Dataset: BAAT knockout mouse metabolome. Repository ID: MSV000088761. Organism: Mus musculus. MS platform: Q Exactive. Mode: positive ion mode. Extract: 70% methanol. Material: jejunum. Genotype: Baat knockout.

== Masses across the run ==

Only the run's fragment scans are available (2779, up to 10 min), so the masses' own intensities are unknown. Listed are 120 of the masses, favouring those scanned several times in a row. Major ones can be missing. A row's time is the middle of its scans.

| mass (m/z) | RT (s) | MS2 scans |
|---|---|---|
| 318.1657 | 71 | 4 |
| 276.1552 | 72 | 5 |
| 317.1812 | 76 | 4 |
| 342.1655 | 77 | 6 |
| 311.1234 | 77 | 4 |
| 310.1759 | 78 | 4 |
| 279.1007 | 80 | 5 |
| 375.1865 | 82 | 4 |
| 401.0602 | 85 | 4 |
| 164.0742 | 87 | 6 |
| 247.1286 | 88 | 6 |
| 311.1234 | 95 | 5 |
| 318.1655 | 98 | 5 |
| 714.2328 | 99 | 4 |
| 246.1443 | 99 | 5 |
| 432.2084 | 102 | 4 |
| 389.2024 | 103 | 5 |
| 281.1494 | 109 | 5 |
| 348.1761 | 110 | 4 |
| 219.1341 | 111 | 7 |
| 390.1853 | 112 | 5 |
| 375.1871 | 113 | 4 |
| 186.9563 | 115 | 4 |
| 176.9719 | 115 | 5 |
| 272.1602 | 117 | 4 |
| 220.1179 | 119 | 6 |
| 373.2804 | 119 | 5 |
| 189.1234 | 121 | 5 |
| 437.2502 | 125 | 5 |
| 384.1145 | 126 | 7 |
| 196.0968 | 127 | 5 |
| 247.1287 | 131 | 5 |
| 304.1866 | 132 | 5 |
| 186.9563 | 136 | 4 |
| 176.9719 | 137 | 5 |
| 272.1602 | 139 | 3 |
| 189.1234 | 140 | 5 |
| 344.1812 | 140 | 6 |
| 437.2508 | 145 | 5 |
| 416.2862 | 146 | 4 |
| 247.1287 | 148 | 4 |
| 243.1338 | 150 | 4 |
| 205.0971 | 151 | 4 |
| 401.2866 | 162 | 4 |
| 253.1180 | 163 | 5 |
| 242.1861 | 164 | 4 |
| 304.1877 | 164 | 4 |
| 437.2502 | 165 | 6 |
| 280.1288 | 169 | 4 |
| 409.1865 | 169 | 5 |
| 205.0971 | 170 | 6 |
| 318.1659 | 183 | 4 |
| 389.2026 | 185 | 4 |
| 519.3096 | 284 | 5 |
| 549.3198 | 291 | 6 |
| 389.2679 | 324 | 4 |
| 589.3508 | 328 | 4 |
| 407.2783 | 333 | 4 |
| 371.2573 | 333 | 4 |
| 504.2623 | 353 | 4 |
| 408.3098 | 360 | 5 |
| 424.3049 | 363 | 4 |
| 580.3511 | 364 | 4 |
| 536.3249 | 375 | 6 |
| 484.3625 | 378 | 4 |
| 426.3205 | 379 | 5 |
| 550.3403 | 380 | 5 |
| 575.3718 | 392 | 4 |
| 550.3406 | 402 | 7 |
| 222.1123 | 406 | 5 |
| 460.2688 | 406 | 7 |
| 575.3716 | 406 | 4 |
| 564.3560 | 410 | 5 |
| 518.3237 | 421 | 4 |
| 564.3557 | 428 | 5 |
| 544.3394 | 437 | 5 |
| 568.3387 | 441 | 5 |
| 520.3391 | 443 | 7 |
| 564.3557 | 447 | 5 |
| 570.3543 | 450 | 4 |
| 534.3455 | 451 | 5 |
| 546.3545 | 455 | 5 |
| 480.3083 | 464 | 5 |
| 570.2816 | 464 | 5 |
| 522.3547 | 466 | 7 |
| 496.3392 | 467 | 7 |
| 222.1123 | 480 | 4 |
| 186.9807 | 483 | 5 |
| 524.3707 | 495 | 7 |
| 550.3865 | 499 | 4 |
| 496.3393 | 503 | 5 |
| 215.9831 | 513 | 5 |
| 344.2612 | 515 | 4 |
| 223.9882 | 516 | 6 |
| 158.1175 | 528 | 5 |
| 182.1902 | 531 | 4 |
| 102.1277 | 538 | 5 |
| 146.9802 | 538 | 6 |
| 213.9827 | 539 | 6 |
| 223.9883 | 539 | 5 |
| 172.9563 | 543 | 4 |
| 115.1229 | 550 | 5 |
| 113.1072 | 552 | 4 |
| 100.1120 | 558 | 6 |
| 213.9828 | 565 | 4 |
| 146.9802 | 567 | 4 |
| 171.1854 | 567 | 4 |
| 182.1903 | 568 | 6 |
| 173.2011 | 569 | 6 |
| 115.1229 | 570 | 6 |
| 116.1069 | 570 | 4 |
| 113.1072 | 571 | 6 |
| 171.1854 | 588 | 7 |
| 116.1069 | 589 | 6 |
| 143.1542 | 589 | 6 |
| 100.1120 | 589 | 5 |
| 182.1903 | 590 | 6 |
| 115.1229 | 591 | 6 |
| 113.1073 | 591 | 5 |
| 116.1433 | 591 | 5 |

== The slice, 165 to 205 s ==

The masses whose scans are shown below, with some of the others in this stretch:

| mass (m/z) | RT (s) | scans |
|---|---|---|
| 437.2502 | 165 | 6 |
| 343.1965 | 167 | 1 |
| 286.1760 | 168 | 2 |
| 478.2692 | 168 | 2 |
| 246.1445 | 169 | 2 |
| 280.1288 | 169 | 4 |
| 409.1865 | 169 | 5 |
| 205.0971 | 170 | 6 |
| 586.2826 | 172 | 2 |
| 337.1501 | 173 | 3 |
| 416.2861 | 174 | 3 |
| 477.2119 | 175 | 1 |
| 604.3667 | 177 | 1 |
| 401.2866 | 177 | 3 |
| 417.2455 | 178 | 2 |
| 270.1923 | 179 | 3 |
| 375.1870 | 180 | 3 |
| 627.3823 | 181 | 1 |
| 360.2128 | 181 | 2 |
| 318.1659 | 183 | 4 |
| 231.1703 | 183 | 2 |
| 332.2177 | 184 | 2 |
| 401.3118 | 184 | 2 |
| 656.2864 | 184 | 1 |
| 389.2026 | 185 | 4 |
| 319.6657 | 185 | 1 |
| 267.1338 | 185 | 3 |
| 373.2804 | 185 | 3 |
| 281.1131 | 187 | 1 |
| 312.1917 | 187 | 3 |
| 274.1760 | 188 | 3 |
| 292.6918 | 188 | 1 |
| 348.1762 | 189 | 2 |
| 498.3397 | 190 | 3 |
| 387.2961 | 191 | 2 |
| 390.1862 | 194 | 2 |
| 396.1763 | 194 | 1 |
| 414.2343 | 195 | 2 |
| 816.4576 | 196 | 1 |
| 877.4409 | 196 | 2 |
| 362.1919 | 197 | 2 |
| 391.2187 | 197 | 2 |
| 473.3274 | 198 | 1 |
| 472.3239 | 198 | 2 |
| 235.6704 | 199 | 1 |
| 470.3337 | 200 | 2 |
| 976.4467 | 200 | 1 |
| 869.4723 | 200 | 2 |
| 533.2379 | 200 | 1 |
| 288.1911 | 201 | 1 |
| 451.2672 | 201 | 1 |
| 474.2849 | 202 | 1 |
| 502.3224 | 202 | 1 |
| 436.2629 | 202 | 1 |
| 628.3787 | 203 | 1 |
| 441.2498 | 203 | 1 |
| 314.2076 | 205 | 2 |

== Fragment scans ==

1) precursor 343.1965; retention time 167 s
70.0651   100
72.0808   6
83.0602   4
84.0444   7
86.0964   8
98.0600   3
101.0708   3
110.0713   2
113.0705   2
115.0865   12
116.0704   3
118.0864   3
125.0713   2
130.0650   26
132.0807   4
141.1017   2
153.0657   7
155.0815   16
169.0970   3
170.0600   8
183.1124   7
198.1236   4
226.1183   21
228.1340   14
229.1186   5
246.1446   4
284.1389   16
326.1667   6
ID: Ranked ion formulas (unconfirmed): C15H27N4O5+, score 0.90. The first would be C15H26N4O5 as [M+H]+. Under C15H27N4O5+: assigned product ions: 229.1186 C10H17N2O4+, 228.1340 C10H18N3O3+, 226.1183 C10H16N3O3+, 198.1236 C9H16N3O2+, 183.1124 C9H15N2O2+, 170.0600 C11H8NO+, 155.0815 C7H11N2O2+, 153.0657 C7H9N2O2+, 130.0650 C9H8N+, 115.0865 C5H11N2O+, 86.0964 C5H12N+, 84.0444 C4H6NO+, 72.0808 C4H10N+, 70.0651 C4H8N+. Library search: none.

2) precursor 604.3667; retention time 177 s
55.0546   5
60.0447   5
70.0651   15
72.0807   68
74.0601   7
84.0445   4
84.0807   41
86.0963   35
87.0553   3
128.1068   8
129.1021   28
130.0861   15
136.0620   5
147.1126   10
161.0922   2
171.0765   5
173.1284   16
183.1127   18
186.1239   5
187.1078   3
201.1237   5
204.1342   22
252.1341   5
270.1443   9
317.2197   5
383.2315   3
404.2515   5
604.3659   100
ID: Small ions: 173.1284 C8H17N2O2+, 171.0765 C7H11N2O3+, 147.1126 C6H15N2O2+, 136.0620 C5H6N5+, 130.0861 C6H12NO2+, 129.1021 C6H13N2O+, 128.1068 C7H14NO+, 86.0963 C5H12N+, 84.0807 C5H10N+, 84.0445 C4H6NO+, 74.0601 C3H8NO+, 72.0807 C4H10N+, 70.0651 C4H8N+, 60.0447 C2H6NO+, 55.0546 C4H7+. Often a marker: 86.0963 (leucine or isoleucine immonium), 84.0807 (lysine or pipecolate immonium), 70.0651 (proline immonium); isomers are possible. Ranked ion formulas (unconfirmed): C26H50N7O9+, score 0.27. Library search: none.

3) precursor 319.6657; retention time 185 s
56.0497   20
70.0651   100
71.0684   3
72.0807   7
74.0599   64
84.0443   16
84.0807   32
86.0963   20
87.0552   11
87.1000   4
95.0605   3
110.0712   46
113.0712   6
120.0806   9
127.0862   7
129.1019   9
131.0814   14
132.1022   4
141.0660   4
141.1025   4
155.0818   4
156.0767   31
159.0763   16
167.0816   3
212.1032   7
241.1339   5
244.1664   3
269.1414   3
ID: Small ions: 113.0712 C5H9N2O+, 110.0712 C5H8N3+, 87.0552 C3H7N2O+, 86.0963 C5H12N+, 84.0807 C5H10N+, 84.0443 C4H6NO+, 74.0599 C3H8NO+, 72.0807 C4H10N+, 70.0651 C4H8N+, 56.0497 C3H6N+. Often a marker: 110.0712 (histidine immonium), 86.0963 (leucine or isoleucine immonium), 84.0807 (lysine or pipecolate immonium); isomers are possible. Formula: undetermined. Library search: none.

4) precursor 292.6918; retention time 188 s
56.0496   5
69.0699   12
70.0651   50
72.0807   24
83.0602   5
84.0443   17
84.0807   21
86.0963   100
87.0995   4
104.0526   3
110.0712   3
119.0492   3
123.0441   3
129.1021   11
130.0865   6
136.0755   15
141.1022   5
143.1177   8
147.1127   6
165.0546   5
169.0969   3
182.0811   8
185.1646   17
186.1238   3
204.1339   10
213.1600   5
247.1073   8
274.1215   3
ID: Small ions: 86.0963 C5H12N+, 84.0807 C5H10N+, 84.0443 C4H6NO+, 72.0807 C4H10N+, 70.0651 C4H8N+, 69.0699 C5H9+. Often a marker: 86.0963 (leucine or isoleucine immonium), 84.0807 (lysine or pipecolate immonium), 84.0443 (glutamate or glutamine fragment); isomers are possible. Formula: undetermined. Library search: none.

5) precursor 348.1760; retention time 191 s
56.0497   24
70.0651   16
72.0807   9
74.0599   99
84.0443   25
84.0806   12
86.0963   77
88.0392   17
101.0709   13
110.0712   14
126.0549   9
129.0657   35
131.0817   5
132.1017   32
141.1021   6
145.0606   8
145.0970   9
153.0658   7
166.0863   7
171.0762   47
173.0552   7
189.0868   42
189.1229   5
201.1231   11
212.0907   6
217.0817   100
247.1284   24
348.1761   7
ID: [M+H]+ of C14H25N3O7; a weak lead is Thr-Asp-Ile, CCC(C)C(NC(=O)C(CC(=O)O)NC(=O)C(N)C(C)O)C(=O)O or something close to it.
Chance of each structure for C14H25N3O7 [M+H]+: Thr-Asp-Ile, CCC(C)C(NC(=O)C(CC(=O)O)NC(=O)C(N)C(C)O)C(=O)O, p=29%; Thr-Asp-Leu, CC(C)CC(NC(=O)C(CC(=O)O)NC(=O)C(N)C(C)O)C(=O)O, p=10%; other, p=61%
Peak assignments: 56.0497 C3H6N+; 70.0651 C4H8N+; 72.0807 C4H10N+; 74.0599 C3H8NO+; 84.0443 C4H6NO+; 84.0806 C5H10N+; 86.0963 C5H12N+; 88.0392 C3H6NO2+; 101.0709 C4H9N2O+; 110.0712 C5H8N3+; 126.0549 C6H8NO2+; 129.0657 C5H9N2O2+; 131.0817 C5H11N2O2+; 132.1017 C6H14NO2+; 141.1021 C7H13N2O+; 145.0606 C5H9N2O3+; 145.0970 C6H13N2O2+; 153.0658 C7H9N2O2+; 166.0863 C9H12NO2+; 171.0762 C7H11N2O3+; 173.0552 C6H9N2O4+; 189.0868 C7H13N2O4+; 189.1229 C8H17N2O3+; 201.1231 C9H17N2O3+; 212.0907 C10H14NO4+; 217.0817 C8H13N2O5+; 247.1284 C10H19N2O5+; 348.1761 C14H26N3O7+ (precursor)

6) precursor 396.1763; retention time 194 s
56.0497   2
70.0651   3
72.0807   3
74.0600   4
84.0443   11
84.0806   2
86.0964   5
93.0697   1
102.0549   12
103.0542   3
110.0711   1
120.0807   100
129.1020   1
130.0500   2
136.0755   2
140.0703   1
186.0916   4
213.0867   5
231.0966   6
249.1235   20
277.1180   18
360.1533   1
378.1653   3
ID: [M+H]+ of C18H25N3O7; a weak lead is Phe-Glu-Thr, CC(O)C(NC(=O)C(CCC(=O)O)NC(=O)C(N)Cc1ccccc1)C(=O)O or something close to it.
Chance of each structure for C18H25N3O7 [M+H]+: Phe-Glu-Thr, CC(O)C(NC(=O)C(CCC(=O)O)NC(=O)C(N)Cc1ccccc1)C(=O)O, p=40%; Glu-Phe-Thr, CC(O)C(NC(=O)C(Cc1ccccc1)NC(=O)C(N)CCC(=O)O)C(=O)O, p=20%; other, p=40%
Peak assignments: 74.0600 C3H8NO+; 84.0443 C4H6NO+; 86.0964 C5H12N+; 102.0549 C4H8NO2+; 120.0807 C8H10N+; 186.0916 C12H12NO+; 213.0867 C9H13N2O4+; 231.0966 C9H15N2O5+; 249.1235 C13H17N2O3+; 277.1180 C14H17N2O4+

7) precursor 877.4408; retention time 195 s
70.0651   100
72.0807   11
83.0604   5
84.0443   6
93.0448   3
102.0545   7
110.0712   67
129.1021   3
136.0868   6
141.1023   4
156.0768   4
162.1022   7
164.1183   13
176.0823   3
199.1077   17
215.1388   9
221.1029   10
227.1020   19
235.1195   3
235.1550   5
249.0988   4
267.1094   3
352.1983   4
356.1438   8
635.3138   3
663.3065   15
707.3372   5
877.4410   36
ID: Small ions: 164.1183 C9H14N3+, 162.1022 C9H12N3+, 136.0868 C7H10N3+, 110.0712 C5H8N3+, 102.0545 C4H8NO2+, 84.0443 C4H6NO+, 72.0807 C4H10N+, 70.0651 C4H8N+. Often a marker: 110.0712 (histidine immonium), 70.0651 (proline immonium); isomers are possible. Formula: undetermined. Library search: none.

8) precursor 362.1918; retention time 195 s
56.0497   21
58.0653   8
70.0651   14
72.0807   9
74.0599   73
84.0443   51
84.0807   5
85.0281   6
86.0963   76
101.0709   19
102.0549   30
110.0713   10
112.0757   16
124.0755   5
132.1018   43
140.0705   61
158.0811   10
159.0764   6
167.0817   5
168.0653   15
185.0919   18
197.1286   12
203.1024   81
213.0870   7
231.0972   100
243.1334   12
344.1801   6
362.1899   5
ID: C15H28N3O7+; most likely C15H27N3O7 as [M+H]+. No structure assigned.
Chance of each structure for C15H27N3O7 [M+H]+: Thr-Glu-Leu, CC(C)CC(NC(=O)C(CCC(=O)O)NC(=O)C(N)C(C)O)C(=O)O, p=25%; Thr-Glu-Ile, CCC(C)C(NC(=O)C(CCC(=O)O)NC(=O)C(N)C(C)O)C(=O)O, p=9%; other, p=66%
Peak assignments: 56.0497 C3H6N+; 58.0653 C3H8N+; 70.0651 C4H8N+; 72.0807 C4H10N+; 74.0599 C3H8NO+; 84.0443 C4H6NO+; 84.0807 C5H10N+; 85.0281 C4H5O2+; 86.0963 C5H12N+; 101.0709 C4H9N2O+; 102.0549 C4H8NO2+; 110.0713 C5H8N3+; 112.0757 C6H10NO+; 124.0755 C7H10NO+; 132.1018 C6H14NO2+; 140.0705 C7H10NO2+; 158.0811 C7H12NO3+; 159.0764 C6H11N2O3+; 167.0817 C8H11N2O2+; 168.0653 C8H10NO3+; 185.0919 C8H13N2O3+; 197.1286 C10H17N2O2+; 203.1024 C8H15N2O4+; 213.0870 C9H13N2O4+; 231.0972 C9H15N2O5+; 243.1334 C11H19N2O4+; 344.1801 C15H26N3O6+ loss of H2O; 362.1899 C15H28N3O7+ (precursor)

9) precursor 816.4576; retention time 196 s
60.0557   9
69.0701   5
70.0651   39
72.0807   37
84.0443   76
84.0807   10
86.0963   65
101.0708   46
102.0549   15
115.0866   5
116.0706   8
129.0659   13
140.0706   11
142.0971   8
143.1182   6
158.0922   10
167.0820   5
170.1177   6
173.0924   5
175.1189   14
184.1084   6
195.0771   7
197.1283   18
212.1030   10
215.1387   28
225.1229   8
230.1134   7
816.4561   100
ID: Small ions: 173.0924 C7H13N2O3+, 170.1177 C9H16NO2+, 158.0922 C6H12N3O2+, 143.1182 C7H15N2O+, 142.0971 C6H12N3O+, 140.0706 C7H10NO2+, 129.0659 C5H9N2O2+, 116.0706 C5H10NO2+, 115.0866 C5H11N2O+, 102.0549 C4H8NO2+, 101.0708 C4H9N2O+, 86.0963 C5H12N+, 84.0807 C5H10N+, 84.0443 C4H6NO+, 72.0807 C4H10N+, 70.0651 C4H8N+, 69.0701 C5H9+. Often a marker: 86.0963 (leucine or isoleucine immonium), 84.0443 (glutamate or glutamine fragment), 70.0651 (proline immonium); isomers are possible. Formula: undetermined. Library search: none.

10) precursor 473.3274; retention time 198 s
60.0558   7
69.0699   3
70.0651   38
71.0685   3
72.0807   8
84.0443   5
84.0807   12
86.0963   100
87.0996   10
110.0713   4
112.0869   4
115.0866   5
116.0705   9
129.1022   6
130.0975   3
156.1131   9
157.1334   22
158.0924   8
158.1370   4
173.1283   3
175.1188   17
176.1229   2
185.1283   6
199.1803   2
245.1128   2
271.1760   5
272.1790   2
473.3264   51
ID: C21H42N7O5+; most likely C21H41N7O5 as [M+H]+. No structure assigned. What was isolated is the M+1 isotope of that ion.

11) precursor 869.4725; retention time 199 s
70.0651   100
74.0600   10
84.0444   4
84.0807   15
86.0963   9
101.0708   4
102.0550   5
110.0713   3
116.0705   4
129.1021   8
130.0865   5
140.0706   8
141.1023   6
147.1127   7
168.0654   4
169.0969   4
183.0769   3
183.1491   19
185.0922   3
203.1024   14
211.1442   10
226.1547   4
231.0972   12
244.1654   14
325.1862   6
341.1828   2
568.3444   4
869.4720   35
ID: [M+H]+ of C38H64N10O13; a weak lead is CC(C)CC(NC(=O)C1CCCN1C(=O)C(C)NC(=O)C(CCC(=O)O)NC(=O)C(N)C(C)O)C(=O)NC(CC(N)=O)C(=O)N1CCCC1C(=O)NC(CCCCN)C(=O)O or something close to it.
Chance of each structure for C38H64N10O13 [M+H]+: CC(C)CC(NC(=O)C1CCCN1C(=O)C(C)NC(=O)C(CCC(=O)O)NC(=O)C(N)C(C)O)C(=O)NC(CC(N)=O)C(=O)N1CCCC1C(=O)NC(CCCCN)C(=O)O, p=35%; CCC(C)C(NC(=O)C1CCCN1C(=O)C(C)NC(=O)C(CCC(=O)O)NC(=O)C(N)C(C)O)C(=O)NC(CC(N)=O)C(=O)N1CCCC1C(=O)NC(CCCCN)C(=O)O (in silico), p=3%; other, p=62%
Peak assignments: 70.0651 C4H8N+; 74.0600 C3H8NO+; 84.0444 C4H6NO+; 84.0807 C5H10N+; 86.0963 C5H12N+; 102.0550 C4H8NO2+; 116.0705 C5H10NO2+; 129.1021 C6H13N2O+; 130.0865 C6H12NO2+; 140.0706 C7H10NO2+; 141.1023 C7H13N2O+; 147.1127 C6H15N2O2+; 169.0969 C8H13N2O2+; 183.1491 C10H19N2O+; 203.1024 C8H15N2O4+; 211.1442 C11H19N2O2+; 231.0972 C9H15N2O5+; 244.1654 C11H22N3O3+; 869.4720 C38H65N10O13+ (precursor)

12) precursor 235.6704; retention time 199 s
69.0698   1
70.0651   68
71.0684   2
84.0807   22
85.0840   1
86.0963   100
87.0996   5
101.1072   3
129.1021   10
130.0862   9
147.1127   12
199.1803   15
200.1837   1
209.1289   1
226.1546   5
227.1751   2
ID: Formula: undetermined. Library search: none.

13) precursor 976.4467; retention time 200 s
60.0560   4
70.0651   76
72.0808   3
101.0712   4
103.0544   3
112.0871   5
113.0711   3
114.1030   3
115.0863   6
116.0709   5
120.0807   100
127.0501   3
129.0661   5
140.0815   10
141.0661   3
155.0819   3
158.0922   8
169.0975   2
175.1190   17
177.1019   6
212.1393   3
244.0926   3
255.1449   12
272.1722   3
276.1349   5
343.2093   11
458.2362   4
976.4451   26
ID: [M+H]+ of C41H61N13O15; a weak lead is CC(N)C(=O)NCC(=O)NC(Cc1ccccc1)C(=O)NC(C)C(=O)NCC(=O)NC(CC(=O)O)C(=O)NC(CC(=O)O)C(=O)NC(C)C(=O)N1CCCC1C(=O)NC(CCCN=C(N)N)C(=O)O or something close to it.
Chance of each structure for C41H61N13O15 [M+H]+: CC(N)C(=O)NCC(=O)NC(Cc1ccccc1)C(=O)NC(C)C(=O)NCC(=O)NC(CC(=O)O)C(=O)NC(CC(=O)O)C(=O)NC(C)C(=O)N1CCCC1C(=O)NC(CCCN=C(N)N)C(=O)O, p=29%; other, p=71%
Peak assignments: 70.0651 C4H8N+; 112.0871 C5H10N3+; 115.0863 C5H11N2O+; 116.0709 C5H10NO2+; 120.0807 C8H10N+; 129.0661 C5H9N2O2+; 140.0815 C6H10N3O+; 158.0922 C6H12N3O2+; 175.1190 C6H15N4O2+; 177.1019 C10H13N2O+; 255.1449 C11H19N4O3+; 276.1349 C14H18N3O3+; 976.4451 C41H62N13O15+ (precursor)

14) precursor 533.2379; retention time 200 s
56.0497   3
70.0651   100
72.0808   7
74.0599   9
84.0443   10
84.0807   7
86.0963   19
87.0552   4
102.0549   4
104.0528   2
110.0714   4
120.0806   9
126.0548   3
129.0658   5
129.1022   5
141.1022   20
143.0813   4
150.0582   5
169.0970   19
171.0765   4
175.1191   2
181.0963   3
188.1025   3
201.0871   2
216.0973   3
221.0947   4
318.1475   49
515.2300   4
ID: C21H37N6O8S+; most likely C21H36N6O8S as [M+H]+. No structure assigned.
Chance of each structure for C21H36N6O8S [M+H]+: CSCCC(NC(=O)C(C)NC(=O)C1CCCN1C(=O)C(NC(=O)C(N)CC(N)=O)C(C)O)C(=O)O (in silico), p=11%; other, p=89%
Peak assignments: 70.0651 C4H8N+; 72.0808 C4H10N+; 74.0599 C3H8NO+; 84.0443 C4H6NO+; 84.0807 C5H10N+; 86.0963 C5H12N+; 120.0806 C8H10N+; 129.0658 C5H9N2O2+; 129.1022 C6H13N2O+; 141.1022 C7H13N2O+; 143.0813 C6H11N2O2+; 150.0582 C5H12NO2S+; 169.0970 C8H13N2O2+; 171.0765 C7H11N2O3+; 221.0947 C8H17N2O3S+; 318.1475 C13H24N3O4S+

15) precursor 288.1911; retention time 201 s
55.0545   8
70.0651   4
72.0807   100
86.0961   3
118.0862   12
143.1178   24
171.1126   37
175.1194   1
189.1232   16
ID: [M+H]+ of C13H25N3O4; a weak lead is Val-Ala-Val, CC(NC(=O)C(N)C(C)C)C(=O)NC(C(=O)O)C(C)C or something close to it.
Peak assignments: 55.0545 C4H7+; 72.0807 C4H10N+; 118.0862 C5H12NO2+; 143.1178 C7H15N2O+; 171.1126 C8H15N2O2+; 189.1232 C8H17N2O3+ loss of C5H9NO

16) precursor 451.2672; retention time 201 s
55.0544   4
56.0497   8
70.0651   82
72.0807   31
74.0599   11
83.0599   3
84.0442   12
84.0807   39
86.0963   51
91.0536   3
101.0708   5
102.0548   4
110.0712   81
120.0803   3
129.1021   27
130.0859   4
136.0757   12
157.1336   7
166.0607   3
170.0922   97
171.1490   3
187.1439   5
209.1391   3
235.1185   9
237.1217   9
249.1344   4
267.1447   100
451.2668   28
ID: Small ions: 170.0922 C7H12N3O2+, 157.1336 C8H17N2O+, 136.0757 C8H10NO+, 129.1021 C6H13N2O+, 110.0712 C5H8N3+, 101.0708 C4H9N2O+, 86.0963 C5H12N+, 84.0807 C5H10N+, 84.0442 C4H6NO+, 74.0599 C3H8NO+, 72.0807 C4H10N+, 70.0651 C4H8N+, 56.0497 C3H6N+. Often a marker: 110.0712 (histidine immonium), 86.0963 (leucine or isoleucine immonium), 84.0807 (lysine or pipecolate immonium); isomers are possible. Formula: undetermined. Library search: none.

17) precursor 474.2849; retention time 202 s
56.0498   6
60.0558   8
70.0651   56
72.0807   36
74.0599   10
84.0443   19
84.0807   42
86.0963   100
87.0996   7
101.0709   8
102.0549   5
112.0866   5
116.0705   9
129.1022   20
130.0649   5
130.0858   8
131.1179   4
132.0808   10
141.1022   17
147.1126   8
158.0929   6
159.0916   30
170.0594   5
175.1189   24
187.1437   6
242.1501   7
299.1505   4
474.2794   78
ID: Small ions: 159.0916 C10H11N2+, 147.1126 C6H15N2O2+, 141.1022 C7H13N2O+, 132.0808 C9H10N+, 130.0858 C6H12NO2+, 130.0649 C9H8N+, 129.1022 C6H13N2O+, 116.0705 C5H10NO2+, 112.0866 C5H10N3+, 102.0549 C4H8NO2+, 101.0709 C4H9N2O+, 86.0963 C5H12N+, 84.0807 C5H10N+, 84.0443 C4H6NO+, 74.0599 C3H8NO+, 72.0807 C4H10N+, 70.0651 C4H8N+, 56.0498 C3H6N+. Often a marker: 159.0916 (tryptophan immonium), 86.0963 (leucine or isoleucine immonium), 84.0807 (lysine or pipecolate immonium); isomers are possible. Formula: undetermined. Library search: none.

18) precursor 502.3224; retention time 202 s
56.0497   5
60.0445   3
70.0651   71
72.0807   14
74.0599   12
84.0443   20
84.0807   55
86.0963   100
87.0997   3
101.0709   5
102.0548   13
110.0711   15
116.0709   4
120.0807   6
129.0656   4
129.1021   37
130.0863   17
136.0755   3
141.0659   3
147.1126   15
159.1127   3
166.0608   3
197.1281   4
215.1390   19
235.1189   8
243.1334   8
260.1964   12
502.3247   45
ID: Composition C23H44N5O7+; not identified further. A better scan would help confirm this.
Peak assignments: 56.0497 C3H6N+; 70.0651 C4H8N+; 72.0807 C4H10N+; 74.0599 C3H8NO+; 84.0443 C4H6NO+; 84.0807 C5H10N+; 86.0963 C5H12N+; 101.0709 C4H9N2O+; 102.0548 C4H8NO2+; 110.0711 C5H8N3+; 116.0709 C5H10NO2+; 120.0807 C8H10N+; 129.0656 C5H9N2O2+; 129.1021 C6H13N2O+; 130.0863 C6H12NO2+; 147.1126 C6H15N2O2+; 197.1281 C10H17N2O2+; 215.1390 C10H19N2O3+; 235.1189 C11H15N4O2+; 243.1334 C11H19N2O4+; 260.1964 C12H26N3O3+; 502.3247 C23H44N5O7+ (precursor)

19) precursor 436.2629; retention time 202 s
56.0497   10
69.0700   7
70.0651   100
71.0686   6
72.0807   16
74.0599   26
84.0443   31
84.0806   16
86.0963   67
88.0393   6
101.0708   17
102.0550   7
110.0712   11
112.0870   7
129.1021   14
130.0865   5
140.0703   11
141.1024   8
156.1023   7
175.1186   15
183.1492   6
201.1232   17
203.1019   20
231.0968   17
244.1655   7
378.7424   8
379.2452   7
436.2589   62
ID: Small ions: 156.1023 C8H14NO2+, 141.1024 C7H13N2O+, 140.0703 C7H10NO2+, 130.0865 C6H12NO2+, 129.1021 C6H13N2O+, 112.0870 C5H10N3+, 110.0712 C5H8N3+, 102.0550 C4H8NO2+, 101.0708 C4H9N2O+, 88.0393 C3H6NO2+, 86.0963 C5H12N+, 84.0806 C5H10N+, 84.0443 C4H6NO+, 74.0599 C3H8NO+, 72.0807 C4H10N+, 70.0651 C4H8N+, 69.0700 C5H9+, 56.0497 C3H6N+. Often a marker: 86.0963 (leucine or isoleucine immonium), 84.0806 (lysine or pipecolate immonium), 84.0443 (glutamate or glutamine fragment); isomers are possible. Formula: undetermined. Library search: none.

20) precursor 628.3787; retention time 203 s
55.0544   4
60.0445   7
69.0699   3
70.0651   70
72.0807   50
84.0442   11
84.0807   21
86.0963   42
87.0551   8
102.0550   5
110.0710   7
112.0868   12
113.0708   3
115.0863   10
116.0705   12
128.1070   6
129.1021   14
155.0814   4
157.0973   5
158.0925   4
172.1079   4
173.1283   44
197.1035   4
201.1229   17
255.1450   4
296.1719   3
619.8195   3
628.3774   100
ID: Best ion formula, uncertain: C27H50N9O8+.
Peak assignments: 55.0544 C4H7+; 60.0445 C2H6NO+; 69.0699 C5H9+; 70.0651 C4H8N+; 72.0807 C4H10N+; 84.0442 C4H6NO+; 84.0807 C5H10N+; 86.0963 C5H12N+; 87.0551 C3H7N2O+; 102.0550 C4H8NO2+; 110.0710 C5H8N3+; 112.0868 C5H10N3+; 113.0708 C5H9N2O+; 115.0863 C5H11N2O+; 116.0705 C5H10NO2+; 128.1070 C7H14NO+; 129.1021 C6H13N2O+; 155.0814 C7H11N2O2+; 157.0973 C7H13N2O2+; 158.0925 C6H12N3O2+; 172.1079 C7H14N3O2+; 173.1283 C8H17N2O2+; 197.1035 C8H13N4O2+; 201.1229 C9H17N2O3+; 255.1450 C11H19N4O3+; 296.1719 C13H22N5O3+; 628.3774 C27H50N9O8+ (precursor)

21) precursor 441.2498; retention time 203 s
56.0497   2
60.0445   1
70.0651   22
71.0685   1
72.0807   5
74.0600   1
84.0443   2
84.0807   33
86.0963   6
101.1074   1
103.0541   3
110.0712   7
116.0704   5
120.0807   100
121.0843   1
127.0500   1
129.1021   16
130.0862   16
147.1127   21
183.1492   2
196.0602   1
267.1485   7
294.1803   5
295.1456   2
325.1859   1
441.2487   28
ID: Likely phenylalanylphenylalanyllysine, NCCCCC(NC(=O)C(Cc1ccccc1)NC(=O)C(N)Cc1ccccc1)C(=O)O or a close isomer (C24H32N4O4, [M+H]+). Class: Polypeptides.
Peak assignments: 70.0651 C4H8N+; 72.0807 C4H10N+; 84.0807 C5H10N+; 86.0963 C5H12N+; 110.0712 C5H8N3+; 116.0704 C5H10NO2+; 120.0807 C8H10N+; 129.1021 C6H13N2O+; 130.0862 C6H12NO2+; 147.1127 C6H15N2O2+; 267.1485 C17H19N2O+; 294.1803 C15H24N3O3+; 441.2487 C24H33N4O4+ (precursor)

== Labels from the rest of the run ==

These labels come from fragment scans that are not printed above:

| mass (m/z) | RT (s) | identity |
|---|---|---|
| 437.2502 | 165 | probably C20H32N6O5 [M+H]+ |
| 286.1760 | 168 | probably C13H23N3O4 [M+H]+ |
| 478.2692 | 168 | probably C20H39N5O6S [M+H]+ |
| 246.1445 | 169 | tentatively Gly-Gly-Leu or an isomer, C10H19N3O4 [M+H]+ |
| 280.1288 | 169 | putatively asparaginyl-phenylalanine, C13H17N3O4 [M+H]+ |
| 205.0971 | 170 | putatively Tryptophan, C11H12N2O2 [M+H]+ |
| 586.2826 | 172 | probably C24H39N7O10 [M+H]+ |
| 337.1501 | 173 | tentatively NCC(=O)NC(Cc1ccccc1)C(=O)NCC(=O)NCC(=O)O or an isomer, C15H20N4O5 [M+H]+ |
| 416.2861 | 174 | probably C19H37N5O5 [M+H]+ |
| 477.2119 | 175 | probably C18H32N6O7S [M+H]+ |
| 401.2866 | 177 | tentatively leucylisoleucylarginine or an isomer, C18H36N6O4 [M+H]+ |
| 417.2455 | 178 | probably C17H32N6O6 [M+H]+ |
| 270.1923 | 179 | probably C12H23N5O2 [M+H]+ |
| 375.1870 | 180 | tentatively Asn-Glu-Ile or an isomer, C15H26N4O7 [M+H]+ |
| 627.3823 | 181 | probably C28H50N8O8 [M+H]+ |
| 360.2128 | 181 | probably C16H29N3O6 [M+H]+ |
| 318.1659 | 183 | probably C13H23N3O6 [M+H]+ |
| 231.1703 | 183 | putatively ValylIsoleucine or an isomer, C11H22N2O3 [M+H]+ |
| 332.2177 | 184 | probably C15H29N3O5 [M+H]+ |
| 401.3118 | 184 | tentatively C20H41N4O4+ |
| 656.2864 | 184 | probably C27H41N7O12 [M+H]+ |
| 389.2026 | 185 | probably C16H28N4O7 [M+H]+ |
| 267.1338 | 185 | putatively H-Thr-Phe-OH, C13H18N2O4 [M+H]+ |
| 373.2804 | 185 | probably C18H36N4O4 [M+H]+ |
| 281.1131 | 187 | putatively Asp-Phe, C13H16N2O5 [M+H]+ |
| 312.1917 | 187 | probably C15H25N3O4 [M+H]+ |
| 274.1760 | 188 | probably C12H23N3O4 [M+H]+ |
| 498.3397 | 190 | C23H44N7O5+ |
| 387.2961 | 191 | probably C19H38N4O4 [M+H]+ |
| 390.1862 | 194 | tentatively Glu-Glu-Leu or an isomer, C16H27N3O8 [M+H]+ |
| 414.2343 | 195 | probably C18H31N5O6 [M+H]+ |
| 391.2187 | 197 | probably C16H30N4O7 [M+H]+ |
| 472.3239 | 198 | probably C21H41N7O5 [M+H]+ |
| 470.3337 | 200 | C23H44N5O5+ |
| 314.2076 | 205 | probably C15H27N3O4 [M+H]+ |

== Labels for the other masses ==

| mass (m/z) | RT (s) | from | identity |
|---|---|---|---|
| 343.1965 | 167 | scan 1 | no label |
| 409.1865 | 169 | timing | probably [2M+H]+ of the molecule that gives 205.0971 (putatively Tryptophan) |
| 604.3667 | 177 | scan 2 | no label |
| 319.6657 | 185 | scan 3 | no label |
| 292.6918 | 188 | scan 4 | no label |
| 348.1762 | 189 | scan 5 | tentatively Thr-Asp-Ile or an isomer, C14H25N3O7 [M+H]+ |
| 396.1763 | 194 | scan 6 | tentatively Phe-Glu-Thr or an isomer, C18H25N3O7 [M+H]+ |
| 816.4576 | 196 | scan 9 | no label |
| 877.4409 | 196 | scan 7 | no label |
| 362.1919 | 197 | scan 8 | probably C15H27N3O7 [M+H]+ |
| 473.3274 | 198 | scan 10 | perhaps an isotope peak of C21H42N7O5+ |
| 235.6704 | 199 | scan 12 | no label |
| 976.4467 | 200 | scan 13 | tentatively CC(N)C(=O)NCC(=O)NC(Cc1ccccc1)C(=O)NC(C)C(=O)NCC(=O)NC(CC(=O)O)C(=O)NC(CC(=O)O)C(=O)NC(C)C(=O)N1CCCC1C(=O)NC(CCCN=C(N)N)C(=O)O or an isomer, C41H61N13O15 [M+H]+ |
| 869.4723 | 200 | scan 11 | tentatively CC(C)CC(NC(=O)C1CCCN1C(=O)C(C)NC(=O)C(CCC(=O)O)NC(=O)C(N)C(C)O)C(=O)NC(CC(N)=O)C(=O)N1CCCC1C(=O)NC(CCCCN)C(=O)O or an isomer, C38H64N10O13 [M+H]+ |
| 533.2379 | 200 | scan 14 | probably C21H36N6O8S [M+H]+ |
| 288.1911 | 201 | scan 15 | tentatively Val-Ala-Val or an isomer, C13H25N3O4 [M+H]+ |
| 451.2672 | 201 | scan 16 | no label |
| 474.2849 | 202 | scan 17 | no label |
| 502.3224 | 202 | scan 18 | probably C23H44N5O7+ |
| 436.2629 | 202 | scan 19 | no label |
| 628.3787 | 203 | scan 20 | tentatively C27H50N9O8+ |
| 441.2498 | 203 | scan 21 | likely phenylalanylphenylalanyllysine or an isomer, C24H32N4O4 [M+H]+ |

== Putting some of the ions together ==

- At 170 s, 2 masses probably come from one molecule, putatively Tryptophan (C11H12N2O2): 205.0971 [M+H]+ and 409.1865 [2M+H]+.